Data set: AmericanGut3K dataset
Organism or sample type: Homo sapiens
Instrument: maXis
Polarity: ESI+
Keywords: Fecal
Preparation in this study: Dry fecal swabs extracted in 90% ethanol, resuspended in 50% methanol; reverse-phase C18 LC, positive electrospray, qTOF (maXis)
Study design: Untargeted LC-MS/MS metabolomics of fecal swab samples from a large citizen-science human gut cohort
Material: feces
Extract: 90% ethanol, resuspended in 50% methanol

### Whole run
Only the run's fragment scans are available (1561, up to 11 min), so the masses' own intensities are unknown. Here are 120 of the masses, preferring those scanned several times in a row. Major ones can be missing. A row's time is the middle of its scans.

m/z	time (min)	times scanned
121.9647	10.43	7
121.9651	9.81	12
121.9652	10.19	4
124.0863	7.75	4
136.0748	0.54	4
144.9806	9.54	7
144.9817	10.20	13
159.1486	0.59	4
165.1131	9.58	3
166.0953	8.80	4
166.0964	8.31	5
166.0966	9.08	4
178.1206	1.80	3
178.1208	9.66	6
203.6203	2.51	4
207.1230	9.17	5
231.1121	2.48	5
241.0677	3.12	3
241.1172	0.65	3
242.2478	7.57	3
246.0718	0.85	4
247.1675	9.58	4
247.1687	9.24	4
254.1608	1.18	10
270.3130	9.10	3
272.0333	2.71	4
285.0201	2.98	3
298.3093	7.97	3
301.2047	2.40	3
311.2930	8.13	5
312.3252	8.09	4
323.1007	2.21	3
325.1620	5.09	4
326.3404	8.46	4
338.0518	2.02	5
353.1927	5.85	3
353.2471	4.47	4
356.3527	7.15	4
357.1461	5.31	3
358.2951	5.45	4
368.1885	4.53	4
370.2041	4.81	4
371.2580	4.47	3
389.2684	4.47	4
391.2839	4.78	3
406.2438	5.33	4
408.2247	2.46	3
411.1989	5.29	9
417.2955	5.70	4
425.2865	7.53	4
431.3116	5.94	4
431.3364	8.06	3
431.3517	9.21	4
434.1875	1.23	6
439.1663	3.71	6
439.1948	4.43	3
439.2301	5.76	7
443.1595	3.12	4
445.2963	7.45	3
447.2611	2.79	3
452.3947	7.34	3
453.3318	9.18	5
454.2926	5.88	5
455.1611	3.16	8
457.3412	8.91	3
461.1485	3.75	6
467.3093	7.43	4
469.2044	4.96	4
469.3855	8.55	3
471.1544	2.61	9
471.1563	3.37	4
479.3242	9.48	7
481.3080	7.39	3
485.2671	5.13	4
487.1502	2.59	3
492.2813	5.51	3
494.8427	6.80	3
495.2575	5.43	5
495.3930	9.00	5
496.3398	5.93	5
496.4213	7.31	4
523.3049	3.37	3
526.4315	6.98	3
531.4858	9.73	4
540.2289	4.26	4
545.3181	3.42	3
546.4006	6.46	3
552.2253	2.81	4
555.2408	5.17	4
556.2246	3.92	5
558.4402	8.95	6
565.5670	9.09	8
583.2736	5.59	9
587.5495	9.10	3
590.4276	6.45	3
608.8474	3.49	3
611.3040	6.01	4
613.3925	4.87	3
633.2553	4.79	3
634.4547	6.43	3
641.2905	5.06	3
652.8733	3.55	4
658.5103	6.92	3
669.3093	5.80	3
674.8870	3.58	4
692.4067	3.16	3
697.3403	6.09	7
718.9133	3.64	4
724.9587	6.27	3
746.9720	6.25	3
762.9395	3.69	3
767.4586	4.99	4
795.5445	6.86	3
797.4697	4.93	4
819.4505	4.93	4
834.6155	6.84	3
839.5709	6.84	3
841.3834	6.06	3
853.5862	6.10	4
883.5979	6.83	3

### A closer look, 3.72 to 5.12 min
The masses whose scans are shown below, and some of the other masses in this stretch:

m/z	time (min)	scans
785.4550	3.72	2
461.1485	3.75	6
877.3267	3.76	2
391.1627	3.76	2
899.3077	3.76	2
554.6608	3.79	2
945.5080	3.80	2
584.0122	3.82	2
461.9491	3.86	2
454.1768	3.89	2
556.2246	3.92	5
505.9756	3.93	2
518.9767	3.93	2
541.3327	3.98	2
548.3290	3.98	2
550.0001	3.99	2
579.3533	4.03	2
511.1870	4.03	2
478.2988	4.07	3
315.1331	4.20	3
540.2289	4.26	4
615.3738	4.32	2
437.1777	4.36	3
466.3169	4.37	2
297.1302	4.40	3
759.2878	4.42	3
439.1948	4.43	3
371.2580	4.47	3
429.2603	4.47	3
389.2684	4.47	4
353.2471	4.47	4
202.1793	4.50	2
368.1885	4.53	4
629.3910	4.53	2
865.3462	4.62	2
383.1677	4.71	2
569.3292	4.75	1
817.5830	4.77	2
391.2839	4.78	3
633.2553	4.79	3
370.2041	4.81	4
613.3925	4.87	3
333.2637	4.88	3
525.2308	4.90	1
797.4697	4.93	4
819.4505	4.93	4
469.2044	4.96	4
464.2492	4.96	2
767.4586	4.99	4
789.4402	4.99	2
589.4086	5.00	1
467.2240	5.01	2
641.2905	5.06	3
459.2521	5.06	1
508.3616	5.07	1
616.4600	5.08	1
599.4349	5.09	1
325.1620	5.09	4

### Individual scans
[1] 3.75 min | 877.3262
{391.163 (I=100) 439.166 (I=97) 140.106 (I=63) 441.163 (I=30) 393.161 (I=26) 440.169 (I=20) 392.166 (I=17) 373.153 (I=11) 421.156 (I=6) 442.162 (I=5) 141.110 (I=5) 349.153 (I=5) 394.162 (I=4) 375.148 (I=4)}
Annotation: Best ion formula, uncertain: C36H63Cl2N4O12S2+. (p = 0.68)

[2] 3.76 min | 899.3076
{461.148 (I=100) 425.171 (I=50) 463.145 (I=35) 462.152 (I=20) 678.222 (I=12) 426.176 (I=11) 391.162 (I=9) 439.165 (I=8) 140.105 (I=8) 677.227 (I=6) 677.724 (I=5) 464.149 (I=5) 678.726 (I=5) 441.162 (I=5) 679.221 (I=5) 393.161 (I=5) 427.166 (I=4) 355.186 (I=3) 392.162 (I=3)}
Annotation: C36H62Cl2N4NaO12S2+; most likely C18H31ClN2O6S as [2M+Na]+. No structure assigned. (p = 0.74) Likely class: Carboxylic acids and derivatives. This ion alone may not settle the call.

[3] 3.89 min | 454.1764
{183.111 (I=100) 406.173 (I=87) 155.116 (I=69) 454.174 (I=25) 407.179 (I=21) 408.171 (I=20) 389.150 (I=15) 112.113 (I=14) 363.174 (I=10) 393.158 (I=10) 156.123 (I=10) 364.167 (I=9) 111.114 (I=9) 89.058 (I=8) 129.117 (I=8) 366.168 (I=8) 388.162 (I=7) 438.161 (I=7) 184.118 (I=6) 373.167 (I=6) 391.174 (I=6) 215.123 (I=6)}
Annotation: Losses from the precursor: CH2O2 to 408.171, CH4S to 406.173. By mass alone: 112.113 C7H14N+. No formula scored well. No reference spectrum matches.

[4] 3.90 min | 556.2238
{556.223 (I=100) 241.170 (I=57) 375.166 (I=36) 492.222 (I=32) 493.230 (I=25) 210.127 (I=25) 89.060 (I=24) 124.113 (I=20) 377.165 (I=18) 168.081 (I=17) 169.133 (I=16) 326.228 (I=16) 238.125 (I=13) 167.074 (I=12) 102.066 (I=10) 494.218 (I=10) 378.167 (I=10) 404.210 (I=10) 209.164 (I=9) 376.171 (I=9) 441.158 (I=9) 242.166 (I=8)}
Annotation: By mass alone: 89.060 C4H9O2+. No formula scored well. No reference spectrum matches.

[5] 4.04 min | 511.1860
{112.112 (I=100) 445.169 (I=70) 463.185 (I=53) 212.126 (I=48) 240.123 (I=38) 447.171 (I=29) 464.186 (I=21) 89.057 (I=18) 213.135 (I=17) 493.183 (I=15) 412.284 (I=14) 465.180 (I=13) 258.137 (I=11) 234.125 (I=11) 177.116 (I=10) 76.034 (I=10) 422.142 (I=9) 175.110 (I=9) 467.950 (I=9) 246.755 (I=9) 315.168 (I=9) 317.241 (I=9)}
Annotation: Losses from the precursor: CH2O2 to 465.180, CH2O2 + H2O to 447.171. By mass alone: 112.112 C7H14N+. No formula scored well. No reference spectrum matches.

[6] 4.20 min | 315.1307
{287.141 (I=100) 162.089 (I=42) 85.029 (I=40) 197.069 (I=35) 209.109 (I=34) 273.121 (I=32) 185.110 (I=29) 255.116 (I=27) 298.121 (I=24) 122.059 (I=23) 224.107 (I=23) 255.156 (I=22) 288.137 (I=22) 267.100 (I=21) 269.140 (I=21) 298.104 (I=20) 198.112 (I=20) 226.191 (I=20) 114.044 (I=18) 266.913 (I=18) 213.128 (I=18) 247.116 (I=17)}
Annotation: Losses from the precursor: NH3 to 298.104. By mass alone: 85.029 C4H5O2+. No formula scored well. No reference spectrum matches.

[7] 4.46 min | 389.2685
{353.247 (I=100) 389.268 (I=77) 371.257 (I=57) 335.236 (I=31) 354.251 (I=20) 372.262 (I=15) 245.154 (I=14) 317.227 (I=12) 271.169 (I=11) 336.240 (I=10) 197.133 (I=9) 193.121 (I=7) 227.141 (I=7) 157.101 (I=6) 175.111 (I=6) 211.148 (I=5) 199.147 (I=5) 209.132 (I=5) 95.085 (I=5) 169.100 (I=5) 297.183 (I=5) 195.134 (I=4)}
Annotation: Composition C24H37O4+; not identified further. (p = 1.00) Likely class: Steroids and steroid derivatives.

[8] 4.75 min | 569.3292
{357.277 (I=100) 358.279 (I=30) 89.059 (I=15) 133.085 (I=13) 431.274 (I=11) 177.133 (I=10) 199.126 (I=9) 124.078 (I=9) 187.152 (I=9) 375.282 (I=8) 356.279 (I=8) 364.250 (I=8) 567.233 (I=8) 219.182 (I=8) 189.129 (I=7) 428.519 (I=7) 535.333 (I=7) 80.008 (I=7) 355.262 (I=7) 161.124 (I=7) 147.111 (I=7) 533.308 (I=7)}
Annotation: Tentatively deoxycholic acid 3-glucuronide, CC(CCC(=O)O)C1CCC2C3CCC4CC(OC5OC(C(=O)O)C(O)C(O)C5O)CCC4(C)C3CC(O)C12C or a related isomer (C30H48O10, [M+H]+). (p = 0.58)

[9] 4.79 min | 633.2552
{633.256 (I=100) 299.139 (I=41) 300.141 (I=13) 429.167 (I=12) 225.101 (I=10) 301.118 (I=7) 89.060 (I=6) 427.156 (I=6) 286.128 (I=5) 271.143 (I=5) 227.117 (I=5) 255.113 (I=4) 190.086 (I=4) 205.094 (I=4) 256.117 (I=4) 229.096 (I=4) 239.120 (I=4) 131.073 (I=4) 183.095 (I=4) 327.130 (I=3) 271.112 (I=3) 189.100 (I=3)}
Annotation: Best ion formula, uncertain: C33H37N4O9+. (p = 0.66)

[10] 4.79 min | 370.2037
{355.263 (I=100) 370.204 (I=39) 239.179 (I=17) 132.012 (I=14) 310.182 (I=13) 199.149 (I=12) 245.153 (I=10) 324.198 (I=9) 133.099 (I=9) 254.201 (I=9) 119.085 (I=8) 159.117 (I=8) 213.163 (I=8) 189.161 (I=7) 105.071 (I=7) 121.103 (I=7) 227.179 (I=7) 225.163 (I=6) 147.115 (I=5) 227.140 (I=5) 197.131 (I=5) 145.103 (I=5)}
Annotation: Losses from the precursor: C2H4O2 to 310.182. Best ion formula, uncertain: C19H32NO4S+. This scan alone may not settle the call.

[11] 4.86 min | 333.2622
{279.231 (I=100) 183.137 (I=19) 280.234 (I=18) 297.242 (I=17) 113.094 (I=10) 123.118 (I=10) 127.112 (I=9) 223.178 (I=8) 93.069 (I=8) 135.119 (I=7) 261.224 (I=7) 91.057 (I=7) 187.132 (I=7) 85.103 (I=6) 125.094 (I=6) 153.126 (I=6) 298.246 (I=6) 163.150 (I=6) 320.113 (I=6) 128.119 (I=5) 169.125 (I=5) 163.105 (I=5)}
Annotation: Losses from the precursor: 2 H2O to 297.242, 3 H2O to 279.231. Composition C18H37O5+; not identified further. This scan alone may not settle the call. (p = 0.94)

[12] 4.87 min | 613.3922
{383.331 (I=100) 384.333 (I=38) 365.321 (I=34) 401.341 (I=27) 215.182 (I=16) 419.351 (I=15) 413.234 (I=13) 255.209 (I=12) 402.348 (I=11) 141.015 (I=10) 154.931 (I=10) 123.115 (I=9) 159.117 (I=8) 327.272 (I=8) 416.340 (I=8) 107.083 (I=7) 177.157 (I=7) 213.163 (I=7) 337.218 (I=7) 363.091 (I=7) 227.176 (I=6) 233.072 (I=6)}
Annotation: C33H57O10+; most likely C33H56O10 as [M+H]+. No structure assigned. (p = 0.82) Likely class: Steroids and steroid derivatives.

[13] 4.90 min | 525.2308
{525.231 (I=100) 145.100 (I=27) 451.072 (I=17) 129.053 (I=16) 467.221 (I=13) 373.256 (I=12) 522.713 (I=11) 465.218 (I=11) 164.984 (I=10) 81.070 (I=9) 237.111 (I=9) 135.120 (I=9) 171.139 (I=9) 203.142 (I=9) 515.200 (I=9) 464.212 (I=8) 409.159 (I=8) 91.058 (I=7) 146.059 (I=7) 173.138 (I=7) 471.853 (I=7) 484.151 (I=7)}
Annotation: Best ion formula, uncertain: C24H38NaO11+. This scan alone may not settle the call.

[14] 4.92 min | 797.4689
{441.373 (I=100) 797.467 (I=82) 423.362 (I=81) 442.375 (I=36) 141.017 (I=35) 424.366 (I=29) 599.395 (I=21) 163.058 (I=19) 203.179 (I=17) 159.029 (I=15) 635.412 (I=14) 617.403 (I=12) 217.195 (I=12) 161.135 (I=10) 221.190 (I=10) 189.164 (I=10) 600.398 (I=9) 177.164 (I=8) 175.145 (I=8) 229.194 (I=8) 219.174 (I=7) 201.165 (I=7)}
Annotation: Losses from the precursor: C6H10O5 to 635.412, C6H12O6 to 617.403. Assigned product ions: 635.412 C36H59O9+, 441.373 C30H49O2+, 423.362 C30H47O+, 203.179 C15H23+, 159.029 C6H7O5+, 141.017 C6H5O4+. Tentatively Soyasaponin III, CC1(C)CC(O)C2(C)CCC3(C)C(=CCC4C5(C)CCC(OC6OC(C(=O)O)C(O)C(O)C6OC6OC(CO)C(O)C(O)C6O)C(C)(CO)C5CCC43C)C2C1 or a related isomer (C42H68O14, [M+H]+). (p = 0.66) Likely class: Prenol lipids.

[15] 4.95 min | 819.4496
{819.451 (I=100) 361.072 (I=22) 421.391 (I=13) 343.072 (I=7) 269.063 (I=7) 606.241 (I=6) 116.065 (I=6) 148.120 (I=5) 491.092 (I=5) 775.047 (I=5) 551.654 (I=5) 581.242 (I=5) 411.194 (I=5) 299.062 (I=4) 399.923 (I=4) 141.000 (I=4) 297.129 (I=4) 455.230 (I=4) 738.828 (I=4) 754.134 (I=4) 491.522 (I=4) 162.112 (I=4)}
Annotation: Appears at about the same time as scan 14, and the two masses fit one molecule, C42H68O14, as [M+H]+ there and [M+Na]+ here. The ion is then C42H68NaO14+.

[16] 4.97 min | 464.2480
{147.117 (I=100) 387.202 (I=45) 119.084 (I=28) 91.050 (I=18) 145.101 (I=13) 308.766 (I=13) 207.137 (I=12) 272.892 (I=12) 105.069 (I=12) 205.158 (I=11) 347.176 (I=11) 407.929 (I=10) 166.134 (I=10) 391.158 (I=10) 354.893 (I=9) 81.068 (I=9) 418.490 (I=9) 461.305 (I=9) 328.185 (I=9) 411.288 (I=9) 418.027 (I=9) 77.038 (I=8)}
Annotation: Best ion formula, uncertain: C21H38NO10+. This scan alone may not settle the call. (p = 0.79)

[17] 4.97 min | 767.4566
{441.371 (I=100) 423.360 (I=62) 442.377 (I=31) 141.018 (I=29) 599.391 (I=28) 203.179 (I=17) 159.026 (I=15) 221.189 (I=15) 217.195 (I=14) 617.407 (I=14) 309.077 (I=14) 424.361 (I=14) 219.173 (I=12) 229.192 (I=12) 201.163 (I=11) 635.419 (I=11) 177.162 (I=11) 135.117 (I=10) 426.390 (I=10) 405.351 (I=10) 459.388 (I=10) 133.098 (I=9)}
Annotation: Tentatively Soyasaponin IV, CC1(C)CC(O)C2(C)CCC3(C)C(=CCC4C5(C)CCC(OC6OC(C(=O)O)C(O)C(O)C6OC6OCC(O)C(O)C6O)C(C)(CO)C5CCC43C)C2C1 or a related isomer (C41H66O13, [M+H]+). (p = 0.56).
Candidates for C41H66O13 [M+H]+, with the chance of each:
0.16 Soyasaponin IV, CC1(C)CC(O)C2(C)CCC3(C)C(=CCC4C5(C)CCC(OC6OC(C(=O)O)C(O)C(O)C6OC6OCC(O)C(O)C6O)C(C)(CO)C5CCC43C)C2C1
0.84 something else

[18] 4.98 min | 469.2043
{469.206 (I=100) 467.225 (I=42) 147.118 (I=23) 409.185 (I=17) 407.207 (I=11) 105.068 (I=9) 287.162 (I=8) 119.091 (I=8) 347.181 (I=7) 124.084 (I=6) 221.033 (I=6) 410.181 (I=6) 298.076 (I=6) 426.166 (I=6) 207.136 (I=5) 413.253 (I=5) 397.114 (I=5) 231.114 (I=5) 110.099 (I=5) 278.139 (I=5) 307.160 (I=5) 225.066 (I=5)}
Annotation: Best ion formula, uncertain: C21H34NaO10+. This scan alone may not settle the call.

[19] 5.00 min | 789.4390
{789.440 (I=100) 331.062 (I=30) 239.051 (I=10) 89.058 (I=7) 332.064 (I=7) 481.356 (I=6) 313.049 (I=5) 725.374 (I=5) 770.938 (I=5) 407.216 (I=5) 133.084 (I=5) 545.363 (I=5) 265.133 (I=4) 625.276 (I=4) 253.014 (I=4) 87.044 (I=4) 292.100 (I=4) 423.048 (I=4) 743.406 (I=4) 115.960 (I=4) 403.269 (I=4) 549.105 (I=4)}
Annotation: Elutes with scan 17, and the two masses fit one molecule, C41H66O13, as [M+H]+ there and [M+Na]+ here. The ion is then C41H66NaO13+.

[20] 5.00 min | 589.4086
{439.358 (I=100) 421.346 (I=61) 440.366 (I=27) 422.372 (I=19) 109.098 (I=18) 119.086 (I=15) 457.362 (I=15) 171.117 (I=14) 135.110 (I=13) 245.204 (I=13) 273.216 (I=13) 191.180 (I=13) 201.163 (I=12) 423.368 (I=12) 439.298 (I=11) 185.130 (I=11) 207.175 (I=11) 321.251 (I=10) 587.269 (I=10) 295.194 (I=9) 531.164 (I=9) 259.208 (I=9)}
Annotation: Fragment formulas: 439.358 C30H47O2+, 421.346 C30H45O+, 119.086 C9H11+. Composition C35H57O7+; not identified further. (p = 0.97)

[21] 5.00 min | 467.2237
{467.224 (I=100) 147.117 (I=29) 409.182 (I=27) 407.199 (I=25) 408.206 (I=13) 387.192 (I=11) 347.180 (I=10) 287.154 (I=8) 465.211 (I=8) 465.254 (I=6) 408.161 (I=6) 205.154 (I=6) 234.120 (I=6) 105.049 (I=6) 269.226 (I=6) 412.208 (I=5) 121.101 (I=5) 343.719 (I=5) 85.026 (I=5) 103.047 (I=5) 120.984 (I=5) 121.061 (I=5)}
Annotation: Best ion formula, uncertain: C22H36NaO9+. This scan alone may not settle the call.

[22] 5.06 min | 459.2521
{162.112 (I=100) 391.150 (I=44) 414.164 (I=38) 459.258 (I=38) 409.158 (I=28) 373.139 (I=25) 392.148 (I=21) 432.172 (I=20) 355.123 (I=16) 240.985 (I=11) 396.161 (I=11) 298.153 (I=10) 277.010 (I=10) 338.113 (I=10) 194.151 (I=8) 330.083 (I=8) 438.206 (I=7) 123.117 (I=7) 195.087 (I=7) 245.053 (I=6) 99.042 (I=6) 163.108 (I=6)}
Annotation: By mass alone: 123.117 C9H15+. No formula scored well. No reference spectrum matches.

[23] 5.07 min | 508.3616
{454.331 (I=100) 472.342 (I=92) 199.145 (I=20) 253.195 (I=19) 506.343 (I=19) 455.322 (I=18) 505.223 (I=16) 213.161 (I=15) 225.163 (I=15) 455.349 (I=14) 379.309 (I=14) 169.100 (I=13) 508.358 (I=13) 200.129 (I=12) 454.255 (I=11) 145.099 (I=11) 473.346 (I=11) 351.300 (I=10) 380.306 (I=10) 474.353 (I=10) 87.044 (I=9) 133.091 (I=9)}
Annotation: Losses from the precursor: 3 H2O to 454.331. Peaks explained: 472.342 C29H46NO4+, 454.331 C29H44NO3+, 253.195 C19H25+, 225.163 C17H21+, 87.044 C4H7O2+. Best ion formula, uncertain: C29H50NO6+. (p = 0.83). Likely class: Steroids and steroid derivatives.
Candidates for C29H49NO6 [M+H]+, with the chance of each:
0.05 CCOC(=O)C(NC)C(=O)CCC(C)C1CCC2C3C(O)CC4CC(O)CCC4(C)C3CC(O)C12C
0.05 CC(CCC(=O)C(N)(C(=O)O)C(C)C)C1CCC2C3C(O)CC4CC(O)CCC4(C)C3CC(O)C12C
0.90 something else

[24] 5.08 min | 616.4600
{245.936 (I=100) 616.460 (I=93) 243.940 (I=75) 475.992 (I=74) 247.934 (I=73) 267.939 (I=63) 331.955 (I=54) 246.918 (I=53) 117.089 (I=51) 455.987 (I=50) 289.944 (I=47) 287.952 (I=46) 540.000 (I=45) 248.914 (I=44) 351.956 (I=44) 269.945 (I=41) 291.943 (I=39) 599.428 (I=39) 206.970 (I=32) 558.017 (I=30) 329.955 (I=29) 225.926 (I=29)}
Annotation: Best ion formula, uncertain: C30H66NO11+. This scan alone may not settle the call. Some main peaks are unassigned, so the spectrum may be mixed.

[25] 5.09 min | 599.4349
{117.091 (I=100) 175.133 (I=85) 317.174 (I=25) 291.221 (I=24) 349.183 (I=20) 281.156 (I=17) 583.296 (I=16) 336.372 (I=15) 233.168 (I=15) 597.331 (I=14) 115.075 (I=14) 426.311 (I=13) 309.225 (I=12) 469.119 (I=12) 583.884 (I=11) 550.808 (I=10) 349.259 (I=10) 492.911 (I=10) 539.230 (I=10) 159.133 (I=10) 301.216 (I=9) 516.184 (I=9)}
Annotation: Fragments: 317.174 C19H25O4+, 175.133 C9H19O3+, 117.091 C6H13O2+, 115.075 C6H11O2+. [M+H]+ of C30H62O11; best candidate, uncertain: PPG (10), CC(O)COC(C)COC(C)COC(C)COC(C)COC(C)COC(C)COC(C)COC(C)COC(C)CO. (p = 0.56). Likely class: Organooxygen compounds.
Candidates for C30H62O11 [M+H]+, with the chance of each:
0.56 PPG (10), CC(O)COC(C)COC(C)COC(C)COC(C)COC(C)COC(C)COC(C)COC(C)COC(C)CO
0.17 CC(O)COC(C)COC(C)COC(C)COC(C)COCC(C)OCC(C)OCC(C)OCC(C)OCC(C)O
0.27 something else

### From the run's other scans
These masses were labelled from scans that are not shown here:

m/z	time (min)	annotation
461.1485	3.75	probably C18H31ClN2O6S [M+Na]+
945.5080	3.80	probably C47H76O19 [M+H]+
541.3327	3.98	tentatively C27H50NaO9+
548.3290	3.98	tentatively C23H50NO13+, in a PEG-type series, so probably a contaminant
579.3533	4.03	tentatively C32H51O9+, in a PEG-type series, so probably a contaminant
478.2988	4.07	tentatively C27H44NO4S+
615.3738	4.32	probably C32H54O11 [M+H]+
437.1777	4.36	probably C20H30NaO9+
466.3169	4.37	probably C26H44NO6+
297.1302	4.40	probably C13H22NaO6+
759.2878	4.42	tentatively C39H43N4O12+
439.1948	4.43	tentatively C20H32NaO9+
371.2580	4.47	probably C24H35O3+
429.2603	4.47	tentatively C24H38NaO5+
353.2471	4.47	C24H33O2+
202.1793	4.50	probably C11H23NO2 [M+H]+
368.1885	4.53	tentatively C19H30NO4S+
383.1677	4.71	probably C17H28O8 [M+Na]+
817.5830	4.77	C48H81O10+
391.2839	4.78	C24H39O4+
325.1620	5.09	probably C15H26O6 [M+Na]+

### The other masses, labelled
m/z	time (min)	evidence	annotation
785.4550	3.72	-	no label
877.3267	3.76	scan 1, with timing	probably [2M+H]+ of the molecule that gives 461.1485 (C18H31ClN2O6S)
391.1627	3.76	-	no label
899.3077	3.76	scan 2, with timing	probably [2M+Na]+ of the molecule that gives 461.1485 (C18H31ClN2O6S)
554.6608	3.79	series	likely a PEG-type polymer or detergent, in a series 44.026 Da apart in neutral mass
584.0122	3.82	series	likely a PEG-type polymer or detergent, in a series 44.026 Da apart in neutral mass
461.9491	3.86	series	likely a PEG-type polymer or detergent, in a series 44.026 Da apart in neutral mass
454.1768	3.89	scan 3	no label
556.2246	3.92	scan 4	no label
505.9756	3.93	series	likely a PEG-type polymer or detergent, in a series 44.026 Da apart in neutral mass
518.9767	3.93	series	likely a PEG-type polymer or detergent, in a series 44.026 Da apart in neutral mass
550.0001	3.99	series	likely a PEG-type polymer or detergent, in a series 44.026 Da apart in neutral mass
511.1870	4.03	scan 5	no label
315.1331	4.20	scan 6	no label
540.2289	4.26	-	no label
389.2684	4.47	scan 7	C24H37O4+
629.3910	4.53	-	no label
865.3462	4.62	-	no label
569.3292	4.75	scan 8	tentatively deoxycholic acid 3-glucuronide or an isomer, C30H48O10 [M+H]+
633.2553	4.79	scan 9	tentatively C33H37N4O9+
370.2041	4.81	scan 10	tentatively C19H32NO4S+
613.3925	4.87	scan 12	probably C33H56O10 [M+H]+
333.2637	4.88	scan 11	probably C18H37O5+
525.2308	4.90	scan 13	tentatively C24H38NaO11+
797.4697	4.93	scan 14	tentatively Soyasaponin III or an isomer, C42H68O14 [M+H]+
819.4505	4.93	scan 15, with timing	probably [M+Na]+ of the molecule that gives 797.4697 (tentatively Soyasaponin III or an isomer)
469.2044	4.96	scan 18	tentatively C21H34NaO10+
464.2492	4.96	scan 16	tentatively C21H38NO10+
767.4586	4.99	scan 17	tentatively Soyasaponin IV or an isomer, C41H66O13 [M+H]+
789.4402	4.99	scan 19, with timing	probably [M+Na]+ of the molecule that gives 767.4586 (tentatively Soyasaponin IV or an isomer)
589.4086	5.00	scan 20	C35H57O7+
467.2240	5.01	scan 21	tentatively C22H36NaO9+
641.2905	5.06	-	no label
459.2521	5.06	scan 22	no label
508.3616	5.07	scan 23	tentatively C29H50NO6+
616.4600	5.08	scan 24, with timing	probably [M+NH4]+ of the molecule that gives 599.4349 (tentatively PPG (10)), usually a lab contaminant
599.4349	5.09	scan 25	tentatively PPG (10), C30H62O11 [M+H]+, usually a lab contaminant

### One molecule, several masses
- At 3.75 min, 3 masses probably come from one molecule, C18H31ClN2O6S: 461.1485 [M+Na]+, 877.3267 [2M+H]+ and 899.3077 [2M+Na]+.
- At 4.93 min, 2 masses probably come from one molecule, tentatively Soyasaponin III or an isomer (C42H68O14): 797.4697 [M+H]+ and 819.4505 [M+Na]+.
- At 4.99 min, 2 masses probably come from one molecule, tentatively Soyasaponin IV or an isomer (C41H66O13): 767.4586 [M+H]+ and 789.4402 [M+Na]+.
- At 5.09 min, 2 masses probably come from one molecule, tentatively PPG (10) (C30H62O11), usually a lab contaminant: 599.4349 [M+H]+ and 616.4600 [M+NH4]+.